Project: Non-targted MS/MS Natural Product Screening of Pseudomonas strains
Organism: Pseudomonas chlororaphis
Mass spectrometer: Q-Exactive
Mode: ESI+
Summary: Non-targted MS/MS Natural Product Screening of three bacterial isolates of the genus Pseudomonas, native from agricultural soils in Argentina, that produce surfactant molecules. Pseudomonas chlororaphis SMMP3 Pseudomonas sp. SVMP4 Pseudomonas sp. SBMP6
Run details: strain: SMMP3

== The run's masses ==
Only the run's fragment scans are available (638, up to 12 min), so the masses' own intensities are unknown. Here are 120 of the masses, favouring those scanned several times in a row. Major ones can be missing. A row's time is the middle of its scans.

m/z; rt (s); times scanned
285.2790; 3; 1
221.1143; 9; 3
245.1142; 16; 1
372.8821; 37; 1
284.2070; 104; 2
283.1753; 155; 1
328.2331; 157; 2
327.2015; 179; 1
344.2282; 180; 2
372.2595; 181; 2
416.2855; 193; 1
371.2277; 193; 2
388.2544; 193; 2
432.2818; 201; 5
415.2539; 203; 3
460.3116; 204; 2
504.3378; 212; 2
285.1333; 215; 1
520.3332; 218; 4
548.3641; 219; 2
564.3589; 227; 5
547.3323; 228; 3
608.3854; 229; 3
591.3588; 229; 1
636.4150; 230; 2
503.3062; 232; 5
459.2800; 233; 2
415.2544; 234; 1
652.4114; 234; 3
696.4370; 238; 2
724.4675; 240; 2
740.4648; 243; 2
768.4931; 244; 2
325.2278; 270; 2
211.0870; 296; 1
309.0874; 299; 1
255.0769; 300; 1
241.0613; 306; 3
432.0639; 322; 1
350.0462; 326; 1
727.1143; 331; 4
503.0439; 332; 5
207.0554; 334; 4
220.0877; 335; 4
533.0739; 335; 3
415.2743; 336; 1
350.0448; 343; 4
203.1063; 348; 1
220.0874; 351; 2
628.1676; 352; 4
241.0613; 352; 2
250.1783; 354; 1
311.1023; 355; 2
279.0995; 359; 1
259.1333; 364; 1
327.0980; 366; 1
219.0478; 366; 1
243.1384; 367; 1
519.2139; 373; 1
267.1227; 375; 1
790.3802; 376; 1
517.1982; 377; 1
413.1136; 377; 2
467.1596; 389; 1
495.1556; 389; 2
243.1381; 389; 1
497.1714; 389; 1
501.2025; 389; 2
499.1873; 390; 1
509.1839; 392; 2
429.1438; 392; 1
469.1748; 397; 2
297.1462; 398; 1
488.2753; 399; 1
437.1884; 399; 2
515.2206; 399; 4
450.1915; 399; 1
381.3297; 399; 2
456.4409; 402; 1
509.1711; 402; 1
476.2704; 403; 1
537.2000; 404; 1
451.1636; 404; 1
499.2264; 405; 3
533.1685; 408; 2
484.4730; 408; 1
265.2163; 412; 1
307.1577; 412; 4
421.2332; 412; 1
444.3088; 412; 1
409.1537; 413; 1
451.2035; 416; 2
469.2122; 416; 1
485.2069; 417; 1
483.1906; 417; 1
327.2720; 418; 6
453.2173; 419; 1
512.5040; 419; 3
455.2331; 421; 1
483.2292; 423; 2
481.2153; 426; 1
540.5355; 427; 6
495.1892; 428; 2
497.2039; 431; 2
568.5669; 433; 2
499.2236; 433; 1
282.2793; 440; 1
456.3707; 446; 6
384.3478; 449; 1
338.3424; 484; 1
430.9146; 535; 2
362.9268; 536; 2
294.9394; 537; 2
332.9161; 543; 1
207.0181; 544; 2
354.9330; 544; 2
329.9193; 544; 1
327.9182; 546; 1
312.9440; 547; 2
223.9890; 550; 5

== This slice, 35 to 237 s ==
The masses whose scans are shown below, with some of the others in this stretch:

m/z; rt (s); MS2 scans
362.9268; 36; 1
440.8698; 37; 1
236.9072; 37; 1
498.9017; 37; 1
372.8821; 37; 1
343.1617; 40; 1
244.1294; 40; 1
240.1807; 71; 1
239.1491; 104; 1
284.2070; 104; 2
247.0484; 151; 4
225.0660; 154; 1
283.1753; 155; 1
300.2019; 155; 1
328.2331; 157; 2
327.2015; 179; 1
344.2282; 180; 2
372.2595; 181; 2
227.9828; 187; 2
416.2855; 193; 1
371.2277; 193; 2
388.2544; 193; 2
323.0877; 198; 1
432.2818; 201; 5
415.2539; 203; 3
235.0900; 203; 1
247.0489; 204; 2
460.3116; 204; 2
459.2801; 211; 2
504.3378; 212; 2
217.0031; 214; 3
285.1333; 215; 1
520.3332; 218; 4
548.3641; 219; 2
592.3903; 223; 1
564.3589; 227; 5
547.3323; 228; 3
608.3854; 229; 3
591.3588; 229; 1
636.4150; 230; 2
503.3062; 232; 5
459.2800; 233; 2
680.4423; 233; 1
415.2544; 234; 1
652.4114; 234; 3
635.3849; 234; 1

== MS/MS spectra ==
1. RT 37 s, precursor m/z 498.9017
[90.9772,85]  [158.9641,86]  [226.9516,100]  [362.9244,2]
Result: Reads as salt cluster ion.

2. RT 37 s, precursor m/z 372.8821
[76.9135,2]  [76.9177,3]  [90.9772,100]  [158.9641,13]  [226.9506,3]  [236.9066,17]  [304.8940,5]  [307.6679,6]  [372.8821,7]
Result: Reads as inorganic or metal-containing ion.

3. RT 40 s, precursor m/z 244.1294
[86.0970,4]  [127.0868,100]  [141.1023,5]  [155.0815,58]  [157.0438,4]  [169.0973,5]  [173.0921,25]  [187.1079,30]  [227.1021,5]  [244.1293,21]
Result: [M+H]+ of C10H17N3O4; a weak lead is Gly-Pro-Ala, CC(NC(=O)C1CCCN1C(=O)CN)C(=O)O or something close to it.
Peaks:
244.1293: C10H18N3O4+ (precursor)
187.1079: C8H15N2O3+ (C2H3NO lost)
173.0921: C7H13N2O3+ (C3H5NO lost)
169.0973: C8H13N2O2+ (C2H5NO2 lost)
155.0815: C7H11N2O2+ (C3H7NO2 lost)
141.1023: C7H13N2O+ (C3H5NO3 lost)
127.0868: C6H11N2O+ (C4H7NO3 lost)
86.0970: C5H12N+ (C5H6N2O4 lost)

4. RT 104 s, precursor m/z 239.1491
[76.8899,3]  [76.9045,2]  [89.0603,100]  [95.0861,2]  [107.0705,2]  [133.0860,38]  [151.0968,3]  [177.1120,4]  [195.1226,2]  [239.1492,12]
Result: Ion formula C10H23O6+; adduct and structure open. May be an in-source fragment.
Peaks:
239.1492: C10H23O6+ (precursor)
133.0860: C6H13O3+ (C4H10O3 lost)
89.0603: C4H9O2+ (C6H14O4 lost)

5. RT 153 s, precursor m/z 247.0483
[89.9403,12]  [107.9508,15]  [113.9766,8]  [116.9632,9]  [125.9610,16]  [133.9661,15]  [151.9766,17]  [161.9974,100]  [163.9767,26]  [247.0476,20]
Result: Ion formula C13H8N2NaO2+; adduct and structure open. Another ion of the same compound would help confirm this.

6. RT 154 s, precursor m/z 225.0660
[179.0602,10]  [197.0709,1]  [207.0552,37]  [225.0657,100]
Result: [M+H]+ of C13H8N2O2; probably phenazine-1-carboxylic acid, O=C(O)c1cccc2nc3ccccc3nc12 or a near isomer. Likely class: Diazanaphthalenes.
Ranked candidates for C13H8N2O2 [M+H]+:
phenazine-1-carboxylic acid, O=C(O)c1cccc2nc3ccccc3nc12: 45%
not listed: 55%
Peaks:
225.0657: C13H9N2O2+ (precursor)
207.0552: C13H7N2O+ (H2O lost)
179.0602: C12H7N2+ (CH2O2 lost)

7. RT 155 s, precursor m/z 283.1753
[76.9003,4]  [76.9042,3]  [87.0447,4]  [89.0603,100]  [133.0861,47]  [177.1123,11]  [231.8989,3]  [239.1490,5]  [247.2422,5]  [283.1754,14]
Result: Putatively Hexaethylene glycol (C12H26O7, [M+H]+): OCCOCCOCCOCCOCCOCCO.
Peaks:
283.1754: C12H27O7+ (precursor)
239.1490: C10H23O6+ (C2H4O lost)
177.1123: C8H17O4+ (piece *CCOCCOCCOCCO)
133.0861: C6H13O3+ (piece *CCOCCOCCO)
89.0603: C4H9O2+ (piece *CCOCCO)
87.0447: C4H7O2+

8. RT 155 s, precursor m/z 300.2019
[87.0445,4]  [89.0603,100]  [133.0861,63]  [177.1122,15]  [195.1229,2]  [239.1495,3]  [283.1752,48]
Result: Comes out with scan 7, and together they fit one molecule, C12H26O7, as [M+H]+ there and [M+NH4]+ here. Hexaethylene glycol, OCCOCCOCCOCCOCCOCCO; C12H26O7, [M+NH4]+. No standard was run.
Ranked candidates for C12H26O7 [M+NH4]+:
Hexaethylene glycol, OCCOCCOCCOCCOCCOCCO: 95%
not listed: 5%
Peaks:
283.1752: C12H27O7+ (NH3 lost)
133.0861: C6H13O3+ (piece *CCOCCOCCO)
89.0603: C4H9O2+ (piece *CCOCCO)

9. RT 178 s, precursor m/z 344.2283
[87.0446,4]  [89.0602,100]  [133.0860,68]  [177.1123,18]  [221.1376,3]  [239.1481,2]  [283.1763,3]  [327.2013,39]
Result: heptaethylene glycol, OCCOCCOCCOCCOCCOCCOCCO; C14H30O8, [M+NH4]+. No standard was run.
Ranked candidates for C14H30O8 [M+NH4]+:
heptaethylene glycol, OCCOCCOCCOCCOCCOCCOCCO: 96%
not listed: 4%
Peaks:
327.2013: C14H31O8+ (NH3 lost)
177.1123: C8H17O4+ (piece *CCOCCOCCOCCO)
133.0860: C6H13O3+ (piece *CCOCCOCCO)
89.0602: C4H9O2+ (piece *CCOCCO)

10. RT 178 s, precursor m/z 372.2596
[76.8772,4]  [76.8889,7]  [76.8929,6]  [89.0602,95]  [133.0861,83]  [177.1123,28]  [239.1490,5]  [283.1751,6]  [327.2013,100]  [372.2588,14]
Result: Ion C16H38NO8+, likely [M+NH4]+ of C16H34O8; structure open.
Ranked candidates for C16H34O8 [M+NH4]+:
CCOCCOCCOCCOCCOCCOCCOCCO: 20%
not listed: 80%
Peaks:
372.2588: C16H38NO8+ (precursor)
327.2013: C14H31O8+ (C2H7N lost)
283.1751: C12H27O7+ (C4H11NO lost)
239.1490: C10H23O6+ (C6H15NO2 lost)
177.1123: C8H17O4+
133.0861: C6H13O3+
89.0602: C4H9O2+

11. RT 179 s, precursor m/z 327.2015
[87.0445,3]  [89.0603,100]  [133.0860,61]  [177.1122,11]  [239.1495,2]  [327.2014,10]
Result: Elutes with scan 9, and together they fit one molecule, C14H30O8, as [M+NH4]+ there and [M+H]+ here. The ion is then C14H31O8+.
Peaks:
327.2014: C14H31O8+ (precursor)
177.1122: C8H17O4+ (C6H14O4 lost)
133.0860: C6H13O3+ (C8H18O5 lost)
89.0603: C4H9O2+

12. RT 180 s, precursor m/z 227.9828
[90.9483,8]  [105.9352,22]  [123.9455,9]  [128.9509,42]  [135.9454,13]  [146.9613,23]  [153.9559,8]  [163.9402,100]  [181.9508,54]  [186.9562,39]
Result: Reads as inorganic or metal-containing ion.

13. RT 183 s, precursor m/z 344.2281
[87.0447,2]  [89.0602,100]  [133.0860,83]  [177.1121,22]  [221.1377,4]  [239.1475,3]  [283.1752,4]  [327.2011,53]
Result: heptaethylene glycol, OCCOCCOCCOCCOCCOCCOCCO; C14H30O8, [M+NH4]+. No standard was run.
Ranked candidates for C14H30O8 [M+NH4]+:
heptaethylene glycol, OCCOCCOCCOCCOCCOCCOCCO: 96%
not listed: 4%
Peaks:
283.1752: C12H27O7+ (piece *OCCOCCOCCOCCOCCOCCO)
177.1121: C8H17O4+ (piece *CCOCCOCCOCCO)
133.0860: C6H13O3+ (piece *CCOCCOCCO)
89.0602: C4H9O2+ (piece *CCOCCO)

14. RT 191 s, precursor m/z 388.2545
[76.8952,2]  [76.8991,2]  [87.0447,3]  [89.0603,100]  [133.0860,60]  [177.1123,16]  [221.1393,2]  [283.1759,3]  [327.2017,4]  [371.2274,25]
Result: Octaethylene glycol, OCCOCCOCCOCCOCCOCCOCCOCCO; C16H34O9, [M+NH4]+. No standard was run. Likely class: Organooxygen compounds.
Ranked candidates for C16H34O9 [M+NH4]+:
Octaethylene glycol, OCCOCCOCCOCCOCCOCCOCCOCCO: 91%
not listed: 9%
Peaks:
177.1123: C8H17O4+ (piece *CCOCCOCCOCCO)
133.0860: C6H13O3+ (piece *CCOCCOCCO)
89.0603: C4H9O2+ (piece *CCOCCO)

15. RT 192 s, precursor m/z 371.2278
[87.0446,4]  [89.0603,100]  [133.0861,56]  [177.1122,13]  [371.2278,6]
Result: Appears at about the same time as scan 14, and the two masses fit one molecule, C16H34O9, as [M+NH4]+ there and [M+H]+ here. Octaethylene glycol, OCCOCCOCCOCCOCCOCCOCCOCCO; C16H34O9, [M+H]+. No standard was run. Likely class: Organooxygen compounds.
Ranked candidates for C16H34O9 [M+H]+:
Octaethylene glycol, OCCOCCOCCOCCOCCOCCOCCOCCO: 92%
not listed: 8%
Peaks:
371.2278: C16H35O9+ (precursor)
177.1122: C8H17O4+ (piece *CCOCCOCCOCCO)
133.0861: C6H13O3+ (piece *CCOCCOCCO)
89.0603: C4H9O2+ (piece *CCOCCO)

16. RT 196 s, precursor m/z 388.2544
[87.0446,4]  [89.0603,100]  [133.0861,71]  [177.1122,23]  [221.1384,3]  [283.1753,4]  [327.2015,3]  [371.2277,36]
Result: Octaethylene glycol, OCCOCCOCCOCCOCCOCCOCCOCCO; C16H34O9, [M+NH4]+. No standard was run.
Ranked candidates for C16H34O9 [M+NH4]+:
Octaethylene glycol, OCCOCCOCCOCCOCCOCCOCCOCCO: 92%
not listed: 8%
Peaks:
371.2277: C16H35O9+ (NH3 lost)
177.1122: C8H17O4+ (piece *CCOCCOCCOCCO)
133.0861: C6H13O3+ (piece *CCOCCOCCO)
89.0603: C4H9O2+ (piece *CCOCCO)

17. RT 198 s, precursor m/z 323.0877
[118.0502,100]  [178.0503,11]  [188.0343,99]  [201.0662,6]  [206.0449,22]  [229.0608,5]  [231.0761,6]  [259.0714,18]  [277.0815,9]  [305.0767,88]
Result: Tentative composition C14H15N2O7+.
Peaks:
305.0767: C14H13N2O6+ (H2O lost)
259.0714: C13H11N2O4+ (CH2O2 + H2O lost)
229.0608: C12H9N2O3+ (C2H6O4 lost)
206.0449: C10H8NO4+ (C4H7NO3 lost)
201.0662: C11H9N2O2+ (C3H6O5 lost)
188.0343: C10H6NO3+ (C4H9NO4 lost)
178.0503: C9H8NO3+ (C5H7NO4 lost)
118.0502: C4H8NO3+

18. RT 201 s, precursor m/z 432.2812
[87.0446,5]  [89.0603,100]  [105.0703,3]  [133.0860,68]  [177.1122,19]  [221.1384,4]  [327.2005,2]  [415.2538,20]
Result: [M+NH4]+ of C18H38O10, probably Nonaethylene glycol, OCCOCCOCCOCCOCCOCCOCCOCCOCCO.
Ranked candidates for C18H38O10 [M+NH4]+:
Nonaethylene glycol, OCCOCCOCCOCCOCCOCCOCCOCCOCCO: 88%
not listed: 12%
Peaks:
415.2538: C18H39O10+ (NH3 lost)
177.1122: C8H17O4+ (piece *CCOCCOCCOCCO)
133.0860: C6H13O3+ (piece *CCOCCOCCO)
89.0603: C4H9O2+ (piece *CCOCCO)
87.0446: C4H7O2+

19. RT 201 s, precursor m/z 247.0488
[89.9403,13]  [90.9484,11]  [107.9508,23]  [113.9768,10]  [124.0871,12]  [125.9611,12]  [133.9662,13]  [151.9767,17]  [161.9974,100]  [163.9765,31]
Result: Reads as inorganic or metal-containing ion.

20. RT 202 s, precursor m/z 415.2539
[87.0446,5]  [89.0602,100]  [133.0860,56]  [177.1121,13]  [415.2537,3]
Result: Comes out with scan 18, and the two masses fit one molecule, C18H38O10, as [M+NH4]+ there and [M+H]+ here. Tentative: Nonaethylene glycol (C18H38O10, [M+H]+), OCCOCCOCCOCCOCCOCCOCCOCCOCCO, or a close isomer.
Peaks:
415.2537: C18H39O10+ (precursor)
177.1121: C8H17O4+
133.0860: C6H13O3+
89.0602: C4H9O2+
87.0446: C4H7O2+

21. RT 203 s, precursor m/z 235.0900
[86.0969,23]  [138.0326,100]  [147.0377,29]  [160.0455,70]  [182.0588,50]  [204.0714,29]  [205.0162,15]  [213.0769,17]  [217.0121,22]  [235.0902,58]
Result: No annotation.

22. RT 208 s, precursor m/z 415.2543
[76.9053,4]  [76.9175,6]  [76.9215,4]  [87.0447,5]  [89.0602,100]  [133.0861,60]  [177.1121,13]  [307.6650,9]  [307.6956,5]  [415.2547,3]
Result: Appears at about the same time as scan 18, and together they fit one molecule, C18H38O10, as [M+NH4]+ there and [M+H]+ here. Nonaethylene glycol, OCCOCCOCCOCCOCCOCCOCCOCCOCCO; C18H38O10, [M+H]+. No standard was run. Likely class: Organooxygen compounds.
Ranked candidates for C18H38O10 [M+H]+:
Nonaethylene glycol, OCCOCCOCCOCCOCCOCCOCCOCCOCCO: 90%
not listed: 10%
Peaks:
415.2547: C18H39O10+ (precursor)
177.1121: C8H17O4+ (piece *CCOCCOCCOCCO)
133.0861: C6H13O3+ (piece *CCOCCOCCO)
89.0602: C4H9O2+ (piece *CCOCCO)
87.0447: C4H7O2+

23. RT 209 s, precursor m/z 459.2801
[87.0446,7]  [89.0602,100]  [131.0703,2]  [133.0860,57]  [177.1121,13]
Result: Ion formula C20H43O11+; adduct and structure open. Likely class: Organooxygen compounds.
Peaks:
177.1121: C8H17O4+
133.0860: C6H13O3+
89.0602: C4H9O2+
87.0446: C4H7O2+

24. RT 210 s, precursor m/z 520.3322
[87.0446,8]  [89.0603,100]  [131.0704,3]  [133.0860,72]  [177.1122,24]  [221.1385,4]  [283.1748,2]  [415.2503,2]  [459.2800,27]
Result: Formula C22H46O12, ion [M+NH4]+. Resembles undecaethylene glycol (OCCOCCOCCOCCOCCOCCOCCOCCOCCOCCOCCO) but not peak for peak; possibly an isomer.
Peaks:
221.1385: C10H21O5+
177.1122: C8H17O4+
133.0860: C6H13O3+
131.0704: C6H11O3+
89.0603: C4H9O2+
87.0446: C4H7O2+

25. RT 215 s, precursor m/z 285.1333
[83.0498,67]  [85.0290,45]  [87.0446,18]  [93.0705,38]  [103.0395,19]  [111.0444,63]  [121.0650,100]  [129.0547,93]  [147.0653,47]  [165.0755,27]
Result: Ion C14H21O6+, likely [M+H]+ of C14H20O6; structure open.
Peaks:
165.0755: C6H13O5+ (C8H8O lost)
147.0653: C6H11O4+ (C8H10O2 lost)
129.0547: C6H9O3+ (C8H12O3 lost)
121.0650: C8H9O+ (C6H12O5 lost)
111.0444: C6H7O2+ (C8H14O4 lost)
103.0395: C4H7O3+ (C10H14O3 lost)
93.0705: C7H9+ (C7H12O6 lost)
87.0446: C4H7O2+ (C10H14O4 lost)
85.0290: C4H5O2+
83.0498: C5H7O+

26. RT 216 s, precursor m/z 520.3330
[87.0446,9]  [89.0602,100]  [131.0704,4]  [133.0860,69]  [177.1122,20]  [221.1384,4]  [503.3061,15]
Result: Putatively undecaethylene glycol (C22H46O12, [M+NH4]+): OCCOCCOCCOCCOCCOCCOCCOCCOCCOCCOCCO.
Peaks:
503.3061: C22H47O12+ (NH3 lost)
221.1384: C10H21O5+ (piece *CCOCCOCCOCCOCCO)
177.1122: C8H17O4+ (piece *CCOCCOCCOCCO)
133.0860: C6H13O3+ (piece *CCOCCOCCO)
131.0704: C6H11O3+
89.0602: C4H9O2+ (piece *CCOCCO)
87.0446: C4H7O2+

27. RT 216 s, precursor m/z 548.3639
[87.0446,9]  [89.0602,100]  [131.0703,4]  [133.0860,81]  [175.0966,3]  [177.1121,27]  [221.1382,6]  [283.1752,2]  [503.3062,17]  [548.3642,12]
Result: Ion C24H54NO12+, likely [M+NH4]+ of C24H50O12; structure open. Likely class: Organooxygen compounds.
Ranked candidates for C24H50O12 [M+NH4]+:
CCOCCOCCOCCOCCOCCOCCOCCOCCOCCOCCOCCO (in silico): 13%
not listed: 87%
Peaks:
548.3642: C24H54NO12+ (precursor)
503.3062: C22H47O12+ (C2H7N lost)
221.1382: C10H21O5+
177.1121: C8H17O4+
133.0860: C6H13O3+
131.0703: C6H11O3+
89.0602: C4H9O2+
87.0446: C4H7O2+

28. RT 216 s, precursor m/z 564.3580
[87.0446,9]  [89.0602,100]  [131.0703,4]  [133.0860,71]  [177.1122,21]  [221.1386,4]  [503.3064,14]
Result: C24H50O13, [M+NH4]+: dodecaethylene glycol or an isomer (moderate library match). C(COCCOCCOCCOCCOCCOCCOCCOCCO)OCCOCCOCCO.
Peaks:
503.3064: C22H47O12+ (C2H7NO lost)
221.1386: C10H21O5+
177.1122: C8H17O4+
133.0860: C6H13O3+
131.0703: C6H11O3+
89.0602: C4H9O2+
87.0446: C4H7O2+

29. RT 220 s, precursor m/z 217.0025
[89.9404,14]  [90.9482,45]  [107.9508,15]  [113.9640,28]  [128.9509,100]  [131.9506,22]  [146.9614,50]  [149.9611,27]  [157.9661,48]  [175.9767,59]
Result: Reads as inorganic or metal-containing ion.

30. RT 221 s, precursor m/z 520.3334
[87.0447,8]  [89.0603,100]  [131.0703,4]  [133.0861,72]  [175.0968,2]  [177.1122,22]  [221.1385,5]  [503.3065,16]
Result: [M+NH4]+ of undecaethylene glycol (C22H46O12); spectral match. OCCOCCOCCOCCOCCOCCOCCOCCOCCOCCOCCO.
Peaks:
503.3065: C22H47O12+ (NH3 lost)
221.1385: C10H21O5+ (piece *CCOCCOCCOCCOCCO)
177.1122: C8H17O4+ (piece *CCOCCOCCOCCO)
175.0968: C8H15O4+
133.0861: C6H13O3+ (piece *CCOCCOCCO)
131.0703: C6H11O3+
89.0603: C4H9O2+ (piece *CCOCCO)
87.0447: C4H7O2+

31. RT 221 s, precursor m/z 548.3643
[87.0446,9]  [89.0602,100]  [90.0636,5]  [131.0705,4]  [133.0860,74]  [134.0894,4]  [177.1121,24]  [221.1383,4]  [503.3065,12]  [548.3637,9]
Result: Ion C24H54NO12+, likely [M+NH4]+ of C24H50O12; structure open.
Ranked candidates for C24H50O12 [M+NH4]+:
CCOCCOCCOCCOCCOCCOCCOCCOCCOCCOCCOCCO (in silico): 13%
not listed: 87%
Peaks:
548.3637: C24H54NO12+ (precursor)
503.3065: C22H47O12+ (C2H7N lost)
221.1383: C10H21O5+
177.1121: C8H17O4+
133.0860: C6H13O3+
89.0602: C4H9O2+
87.0446: C4H7O2+

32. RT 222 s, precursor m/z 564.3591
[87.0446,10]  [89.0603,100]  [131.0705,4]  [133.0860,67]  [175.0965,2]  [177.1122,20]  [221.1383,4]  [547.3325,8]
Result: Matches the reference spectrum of dodecaethylene glycol. Formula C24H50O13, ion [M+NH4]+, structure OCCOCCOCCOCCOCCOCCOCCOCCOCCOCCOCCOCCO. A positional isomer or stereoisomer could give the same spectrum.
Peaks:
547.3325: C24H51O13+ (NH3 lost)
221.1383: C10H21O5+ (piece *CCOCCOCCOCCOCCO)
177.1122: C8H17O4+ (piece *CCOCCOCCOCCO)
175.0965: C8H15O4+
133.0860: C6H13O3+ (piece *CCOCCOCCO)
131.0705: C6H11O3+
89.0603: C4H9O2+ (piece *CCOCCO)
87.0446: C4H7O2+

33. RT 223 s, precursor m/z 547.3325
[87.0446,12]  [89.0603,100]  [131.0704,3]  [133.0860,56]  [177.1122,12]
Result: Comes out with scan 32, and the two masses fit one molecule, C24H50O13, as [M+NH4]+ there and [M+H]+ here. [M+H]+ of C24H50O13, probably dodecaethylene glycol, OCCOCCOCCOCCOCCOCCOCCOCCOCCOCCOCCOCCO. Likely class: Organooxygen compounds.
Ranked candidates for C24H50O13 [M+H]+:
dodecaethylene glycol, OCCOCCOCCOCCOCCOCCOCCOCCOCCOCCOCCOCCO: 84%
not listed: 16%
Peaks:
177.1122: C8H17O4+ (piece *CCOCCOCCOCCO)
133.0860: C6H13O3+ (piece *CCOCCOCCO)
89.0603: C4H9O2+ (piece *CCOCCO)
87.0446: C4H7O2+

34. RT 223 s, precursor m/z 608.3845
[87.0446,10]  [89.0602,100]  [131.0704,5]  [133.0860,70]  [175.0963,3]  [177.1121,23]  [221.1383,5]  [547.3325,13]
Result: Formula C26H54O14, ion [M+NH4]+. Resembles HO-PEG13-OH (OCCOCCOCCOCCOCCOCCOCCOCCOCCOCCOCCOCCOCCO) but not peak for peak; possibly an isomer.
Peaks:
221.1383: C10H21O5+
177.1121: C8H17O4+
133.0860: C6H13O3+
89.0602: C4H9O2+
87.0446: C4H7O2+

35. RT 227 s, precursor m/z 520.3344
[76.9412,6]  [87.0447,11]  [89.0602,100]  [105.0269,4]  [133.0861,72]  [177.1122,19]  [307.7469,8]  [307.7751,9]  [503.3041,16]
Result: Putatively undecaethylene glycol (C22H46O12, [M+NH4]+): OCCOCCOCCOCCOCCOCCOCCOCCOCCOCCOCCO.
Peaks:
177.1122: C8H17O4+ (piece *CCOCCOCCOCCO)
133.0861: C6H13O3+ (piece *CCOCCOCCO)
89.0602: C4H9O2+ (piece *CCOCCO)
87.0447: C4H7O2+

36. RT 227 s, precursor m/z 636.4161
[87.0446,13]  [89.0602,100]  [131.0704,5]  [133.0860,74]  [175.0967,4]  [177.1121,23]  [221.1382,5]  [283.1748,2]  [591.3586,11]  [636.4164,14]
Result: Ion C28H62NO14+, likely [M+NH4]+ of C28H58O14; structure open.
Ranked candidates for C28H58O14 [M+NH4]+:
CCOCCOCCOCCOCCOCCOCCOCCOCCOCCOCCOCCOCCOCCO: 19%
OCCOCCOCCOCCOCCOCCOCCCCOCCOCCOCCOCCOCCOCCO (in silico): 13%
not listed: 68%
Peaks:
636.4164: C28H62NO14+ (precursor)
591.3586: C26H55O14+ (C2H7N lost)
221.1382: C10H21O5+
177.1121: C8H17O4+
133.0860: C6H13O3+
131.0704: C6H11O3+
89.0602: C4H9O2+
87.0446: C4H7O2+

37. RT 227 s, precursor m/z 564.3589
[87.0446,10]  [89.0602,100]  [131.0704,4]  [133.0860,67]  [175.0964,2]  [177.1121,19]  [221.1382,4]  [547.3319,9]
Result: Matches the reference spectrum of dodecaethylene glycol. Formula C24H50O13, ion [M+NH4]+, structure OCCOCCOCCOCCOCCOCCOCCOCCOCCOCCOCCOCCO.
Peaks:
221.1382: C10H21O5+ (piece *CCOCCOCCOCCOCCO)
177.1121: C8H17O4+ (piece *CCOCCOCCOCCO)
175.0964: C8H15O4+
133.0860: C6H13O3+ (piece *CCOCCOCCO)
131.0704: C6H11O3+
89.0602: C4H9O2+ (piece *CCOCCO)
87.0446: C4H7O2+

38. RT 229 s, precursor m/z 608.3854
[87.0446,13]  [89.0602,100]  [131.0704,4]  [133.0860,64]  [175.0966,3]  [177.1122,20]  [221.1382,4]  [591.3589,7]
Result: Tentative: HO-PEG13-OH (C26H54O14, [M+NH4]+), OCCOCCOCCOCCOCCOCCOCCOCCOCCOCCOCCOCCOCCO, or a close isomer.
Peaks:
221.1382: C10H21O5+
177.1122: C8H17O4+
133.0860: C6H13O3+
89.0602: C4H9O2+
87.0446: C4H7O2+

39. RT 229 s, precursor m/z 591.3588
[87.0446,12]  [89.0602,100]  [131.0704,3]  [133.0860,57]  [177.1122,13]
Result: Appears at about the same time as scan 34, and the two masses fit one molecule, C26H54O14, as [M+NH4]+ there and [M+H]+ here. [M+H]+, C26H54O14, OCCOCCOCCOCCOCCOCCOCCOCCOCCOCCOCCOCCOCCO, HO-PEG13-OH [level 2] No standard was run, so an isomer is possible.
Peaks:
177.1122: C8H17O4+ (piece *CCOCCOCCOCCO)
133.0860: C6H13O3+ (piece *CCOCCOCCO)
131.0704: C6H11O3+
89.0602: C4H9O2+ (piece *CCOCCO)
87.0446: C4H7O2+

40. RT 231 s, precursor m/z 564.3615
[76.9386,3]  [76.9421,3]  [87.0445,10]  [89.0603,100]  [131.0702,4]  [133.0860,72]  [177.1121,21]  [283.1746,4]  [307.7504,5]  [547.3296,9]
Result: Tentative: dodecaethylene glycol (C24H50O13, [M+NH4]+), OCCOCCOCCOCCOCCOCCOCCOCCOCCOCCOCCOCCO, or a close isomer.
Peaks:
177.1121: C8H17O4+
133.0860: C6H13O3+
131.0702: C6H11O3+
89.0603: C4H9O2+
87.0445: C4H7O2+

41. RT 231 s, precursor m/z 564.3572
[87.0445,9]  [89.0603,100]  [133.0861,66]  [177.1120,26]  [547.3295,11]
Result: [M+NH4]+ of dodecaethylene glycol (C24H50O13); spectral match. OCCOCCOCCOCCOCCOCCOCCOCCOCCOCCOCCOCCO Stereochemistry is not determined.
Peaks:
177.1120: C8H17O4+ (piece *CCOCCOCCOCCO)
133.0861: C6H13O3+ (piece *CCOCCOCCO)
89.0603: C4H9O2+ (piece *CCOCCO)
87.0445: C4H7O2+

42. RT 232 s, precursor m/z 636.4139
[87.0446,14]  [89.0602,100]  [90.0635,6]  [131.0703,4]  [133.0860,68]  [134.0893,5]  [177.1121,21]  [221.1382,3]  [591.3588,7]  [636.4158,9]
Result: Ion C28H62NO14+, likely [M+NH4]+ of C28H58O14; structure open.
Ranked candidates for C28H58O14 [M+NH4]+:
CCOCCOCCOCCOCCOCCOCCOCCOCCOCCOCCOCCOCCOCCO: 19%
OCCOCCOCCOCCOCCOCCOCCCCOCCOCCOCCOCCOCCOCCO (in silico): 13%
not listed: 68%
Peaks:
636.4158: C28H62NO14+ (precursor)
591.3588: C26H55O14+ (C2H7N lost)
177.1121: C8H17O4+
133.0860: C6H13O3+
131.0703: C6H11O3+
89.0602: C4H9O2+
87.0446: C4H7O2+

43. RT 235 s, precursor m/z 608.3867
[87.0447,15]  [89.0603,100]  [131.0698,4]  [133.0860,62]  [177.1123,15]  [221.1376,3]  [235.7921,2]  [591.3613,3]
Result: Comes out with scan 39, and the two masses fit one molecule, C26H54O14, as [M+H]+ there and [M+NH4]+ here. C26H54O14, [M+NH4]+: HO-PEG13-OH or an isomer (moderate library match). C(COCCOCCOCCOCCOCCOCCO)OCCOCCOCCOCCOCCOCCO.
Peaks:
177.1123: C8H17O4+
133.0860: C6H13O3+
89.0603: C4H9O2+
87.0447: C4H7O2+

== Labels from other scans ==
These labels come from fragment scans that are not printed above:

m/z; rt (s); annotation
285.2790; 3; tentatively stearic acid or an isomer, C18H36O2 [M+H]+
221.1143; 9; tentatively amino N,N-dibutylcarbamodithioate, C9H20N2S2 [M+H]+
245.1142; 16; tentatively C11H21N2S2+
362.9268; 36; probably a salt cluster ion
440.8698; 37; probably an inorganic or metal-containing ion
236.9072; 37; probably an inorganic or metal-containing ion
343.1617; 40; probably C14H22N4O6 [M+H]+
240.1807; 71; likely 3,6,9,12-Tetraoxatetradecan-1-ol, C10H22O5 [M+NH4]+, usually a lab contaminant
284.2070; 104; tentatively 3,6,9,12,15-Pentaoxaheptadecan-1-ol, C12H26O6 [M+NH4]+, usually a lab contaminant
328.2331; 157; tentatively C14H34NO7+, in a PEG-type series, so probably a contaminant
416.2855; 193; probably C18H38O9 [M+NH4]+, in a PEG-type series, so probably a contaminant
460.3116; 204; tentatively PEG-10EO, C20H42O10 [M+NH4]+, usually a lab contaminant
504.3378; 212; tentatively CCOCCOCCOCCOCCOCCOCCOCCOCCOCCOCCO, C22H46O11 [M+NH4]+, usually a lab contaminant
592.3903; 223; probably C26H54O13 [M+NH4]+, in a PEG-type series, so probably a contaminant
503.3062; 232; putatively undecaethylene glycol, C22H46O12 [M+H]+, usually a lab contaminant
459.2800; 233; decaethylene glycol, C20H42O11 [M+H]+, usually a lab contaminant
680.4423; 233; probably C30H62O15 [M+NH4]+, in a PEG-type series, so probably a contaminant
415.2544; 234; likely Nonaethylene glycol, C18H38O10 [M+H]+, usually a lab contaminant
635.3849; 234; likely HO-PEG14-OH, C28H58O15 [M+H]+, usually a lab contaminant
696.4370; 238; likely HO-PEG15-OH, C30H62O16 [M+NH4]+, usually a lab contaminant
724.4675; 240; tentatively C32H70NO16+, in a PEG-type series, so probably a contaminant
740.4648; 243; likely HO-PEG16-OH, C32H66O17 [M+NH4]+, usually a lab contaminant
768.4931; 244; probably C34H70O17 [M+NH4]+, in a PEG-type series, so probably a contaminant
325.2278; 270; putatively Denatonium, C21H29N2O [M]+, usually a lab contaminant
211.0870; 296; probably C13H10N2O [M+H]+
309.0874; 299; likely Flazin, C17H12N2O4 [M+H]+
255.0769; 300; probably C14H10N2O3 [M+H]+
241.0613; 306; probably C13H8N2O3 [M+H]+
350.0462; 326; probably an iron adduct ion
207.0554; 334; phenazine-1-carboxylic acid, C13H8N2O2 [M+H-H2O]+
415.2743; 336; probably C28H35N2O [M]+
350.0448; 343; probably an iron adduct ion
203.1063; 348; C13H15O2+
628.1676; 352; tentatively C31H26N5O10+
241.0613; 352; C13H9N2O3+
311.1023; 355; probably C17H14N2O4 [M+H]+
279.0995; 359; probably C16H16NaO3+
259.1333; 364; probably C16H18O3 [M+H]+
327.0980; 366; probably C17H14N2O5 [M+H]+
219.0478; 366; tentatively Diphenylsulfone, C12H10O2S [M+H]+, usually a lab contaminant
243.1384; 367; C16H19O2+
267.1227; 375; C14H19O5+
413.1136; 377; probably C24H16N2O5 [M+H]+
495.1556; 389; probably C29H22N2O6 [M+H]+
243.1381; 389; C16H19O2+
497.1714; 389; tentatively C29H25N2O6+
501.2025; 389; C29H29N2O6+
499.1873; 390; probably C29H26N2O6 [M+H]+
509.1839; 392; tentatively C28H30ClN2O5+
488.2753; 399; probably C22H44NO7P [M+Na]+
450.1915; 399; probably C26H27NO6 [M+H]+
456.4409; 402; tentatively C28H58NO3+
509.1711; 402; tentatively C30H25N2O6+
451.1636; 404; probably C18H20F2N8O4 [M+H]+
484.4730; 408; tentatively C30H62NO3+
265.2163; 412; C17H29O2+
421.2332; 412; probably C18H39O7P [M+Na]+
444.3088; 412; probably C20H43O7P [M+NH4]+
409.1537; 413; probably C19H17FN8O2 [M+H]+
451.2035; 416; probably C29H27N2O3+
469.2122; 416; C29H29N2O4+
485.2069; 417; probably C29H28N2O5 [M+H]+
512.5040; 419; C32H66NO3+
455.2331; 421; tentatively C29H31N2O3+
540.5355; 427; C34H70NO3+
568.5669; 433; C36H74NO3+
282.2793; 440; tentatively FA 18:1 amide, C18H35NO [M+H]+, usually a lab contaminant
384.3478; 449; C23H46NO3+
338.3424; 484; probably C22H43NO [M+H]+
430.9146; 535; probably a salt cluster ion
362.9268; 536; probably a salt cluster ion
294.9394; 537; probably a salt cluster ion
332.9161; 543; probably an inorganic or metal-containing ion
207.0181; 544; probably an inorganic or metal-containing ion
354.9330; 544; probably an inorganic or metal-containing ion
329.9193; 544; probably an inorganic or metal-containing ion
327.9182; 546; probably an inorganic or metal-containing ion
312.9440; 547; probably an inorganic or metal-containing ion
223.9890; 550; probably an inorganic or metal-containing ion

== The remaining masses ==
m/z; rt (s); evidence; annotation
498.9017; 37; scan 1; probably a salt cluster ion
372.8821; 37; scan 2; probably an inorganic or metal-containing ion
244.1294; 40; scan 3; tentatively Gly-Pro-Ala or an isomer, C10H17N3O4 [M+H]+
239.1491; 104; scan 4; C10H23O6+
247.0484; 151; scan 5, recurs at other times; probably C13H8N2NaO2+ (perhaps background, or a peak's tail)
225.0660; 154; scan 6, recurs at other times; likely phenazine-1-carboxylic acid or an isomer, C13H8N2O2 [M+H]+ (perhaps background, or a peak's tail)
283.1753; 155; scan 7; putatively Hexaethylene glycol, C12H26O7 [M+H]+, usually a lab contaminant
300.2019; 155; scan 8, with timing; probably [M+NH4]+ of the molecule that gives 283.1753 (putatively Hexaethylene glycol), usually a lab contaminant
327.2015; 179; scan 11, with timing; probably [M+H]+ of the molecule that gives 344.2282 (heptaethylene glycol), usually a lab contaminant
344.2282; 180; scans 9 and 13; heptaethylene glycol, C14H30O8 [M+NH4]+, usually a lab contaminant
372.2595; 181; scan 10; probably C16H34O8 [M+NH4]+, in a PEG-type series, so probably a contaminant
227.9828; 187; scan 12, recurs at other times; probably an inorganic or metal-containing ion (perhaps background, or a peak's tail)
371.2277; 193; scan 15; Octaethylene glycol, C16H34O9 [M+H]+, usually a lab contaminant
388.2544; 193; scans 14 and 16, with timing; probably [M+NH4]+ of the molecule that gives 371.2277 (Octaethylene glycol), usually a lab contaminant
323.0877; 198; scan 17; tentatively C14H15N2O7+
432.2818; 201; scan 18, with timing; probably [M+NH4]+ of the molecule that gives 415.2539 (Nonaethylene glycol), usually a lab contaminant
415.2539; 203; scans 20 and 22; Nonaethylene glycol, C18H38O10 [M+H]+, usually a lab contaminant
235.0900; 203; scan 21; unassigned
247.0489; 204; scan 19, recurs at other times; probably an inorganic or metal-containing ion (perhaps background, or a peak's tail)
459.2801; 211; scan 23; C20H43O11+
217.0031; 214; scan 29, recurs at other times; probably an inorganic or metal-containing ion (perhaps background, or a peak's tail)
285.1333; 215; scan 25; probably C14H20O6 [M+H]+
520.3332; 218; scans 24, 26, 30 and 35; putatively undecaethylene glycol, C22H46O12 [M+NH4]+, usually a lab contaminant
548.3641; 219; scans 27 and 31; probably C24H50O12 [M+NH4]+, in a PEG-type series, so probably a contaminant
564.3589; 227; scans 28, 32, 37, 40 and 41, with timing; probably [M+NH4]+ of the molecule that gives 547.3323 (likely dodecaethylene glycol), usually a lab contaminant
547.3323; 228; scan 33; likely dodecaethylene glycol, C24H50O13 [M+H]+, usually a lab contaminant
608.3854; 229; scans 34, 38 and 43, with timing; probably [M+NH4]+ of the molecule that gives 591.3588 (putatively HO-PEG13-OH), usually a lab contaminant
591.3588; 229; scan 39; putatively HO-PEG13-OH, C26H54O14 [M+H]+, usually a lab contaminant
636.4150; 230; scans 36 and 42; probably C28H58O14 [M+NH4]+, in a PEG-type series, so probably a contaminant
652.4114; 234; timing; probably [M+NH4]+ of the molecule that gives 635.3849 (likely HO-PEG14-OH), usually a lab contaminant
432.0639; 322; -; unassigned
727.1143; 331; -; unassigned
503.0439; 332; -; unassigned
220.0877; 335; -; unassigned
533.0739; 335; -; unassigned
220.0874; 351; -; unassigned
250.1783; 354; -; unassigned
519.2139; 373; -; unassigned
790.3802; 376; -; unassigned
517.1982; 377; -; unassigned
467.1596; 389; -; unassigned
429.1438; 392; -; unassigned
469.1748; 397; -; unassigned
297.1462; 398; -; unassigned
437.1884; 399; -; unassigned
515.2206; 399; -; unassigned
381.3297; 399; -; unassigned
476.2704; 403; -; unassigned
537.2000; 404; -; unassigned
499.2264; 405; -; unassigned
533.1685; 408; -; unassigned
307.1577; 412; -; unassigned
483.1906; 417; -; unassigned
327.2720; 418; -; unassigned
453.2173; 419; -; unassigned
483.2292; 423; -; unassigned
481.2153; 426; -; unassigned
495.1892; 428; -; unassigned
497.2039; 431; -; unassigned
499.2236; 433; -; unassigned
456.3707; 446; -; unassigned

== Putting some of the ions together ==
- At 155 s, 2 masses probably come from one molecule, putatively Hexaethylene glycol (C12H26O7), usually a lab contaminant: 283.1753 [M+H]+ and 300.2019 [M+NH4]+.
- At 180 s, 2 masses probably come from one molecule, heptaethylene glycol (C14H30O8), usually a lab contaminant: 344.2282 [M+NH4]+ and 327.2015 [M+H]+.
- At 193 s, 2 masses probably come from one molecule, Octaethylene glycol (C16H34O9), usually a lab contaminant: 371.2277 [M+H]+ and 388.2544 [M+NH4]+.
- At 203 s, 2 masses probably come from one molecule, Nonaethylene glycol (C18H38O10), usually a lab contaminant: 415.2539 [M+H]+ and 432.2818 [M+NH4]+.
- At 228 s, 2 masses probably come from one molecule, likely dodecaethylene glycol (C24H50O13), usually a lab contaminant: 547.3323 [M+H]+ and 564.3589 [M+NH4]+.
- At 229 s, 2 masses probably come from one molecule, putatively HO-PEG13-OH (C26H54O14), usually a lab contaminant: 591.3588 [M+H]+ and 608.3854 [M+NH4]+.
- At 234 s, 2 masses probably come from one molecule, likely HO-PEG14-OH (C28H58O15), usually a lab contaminant: 635.3849 [M+H]+ and 652.4114 [M+NH4]+.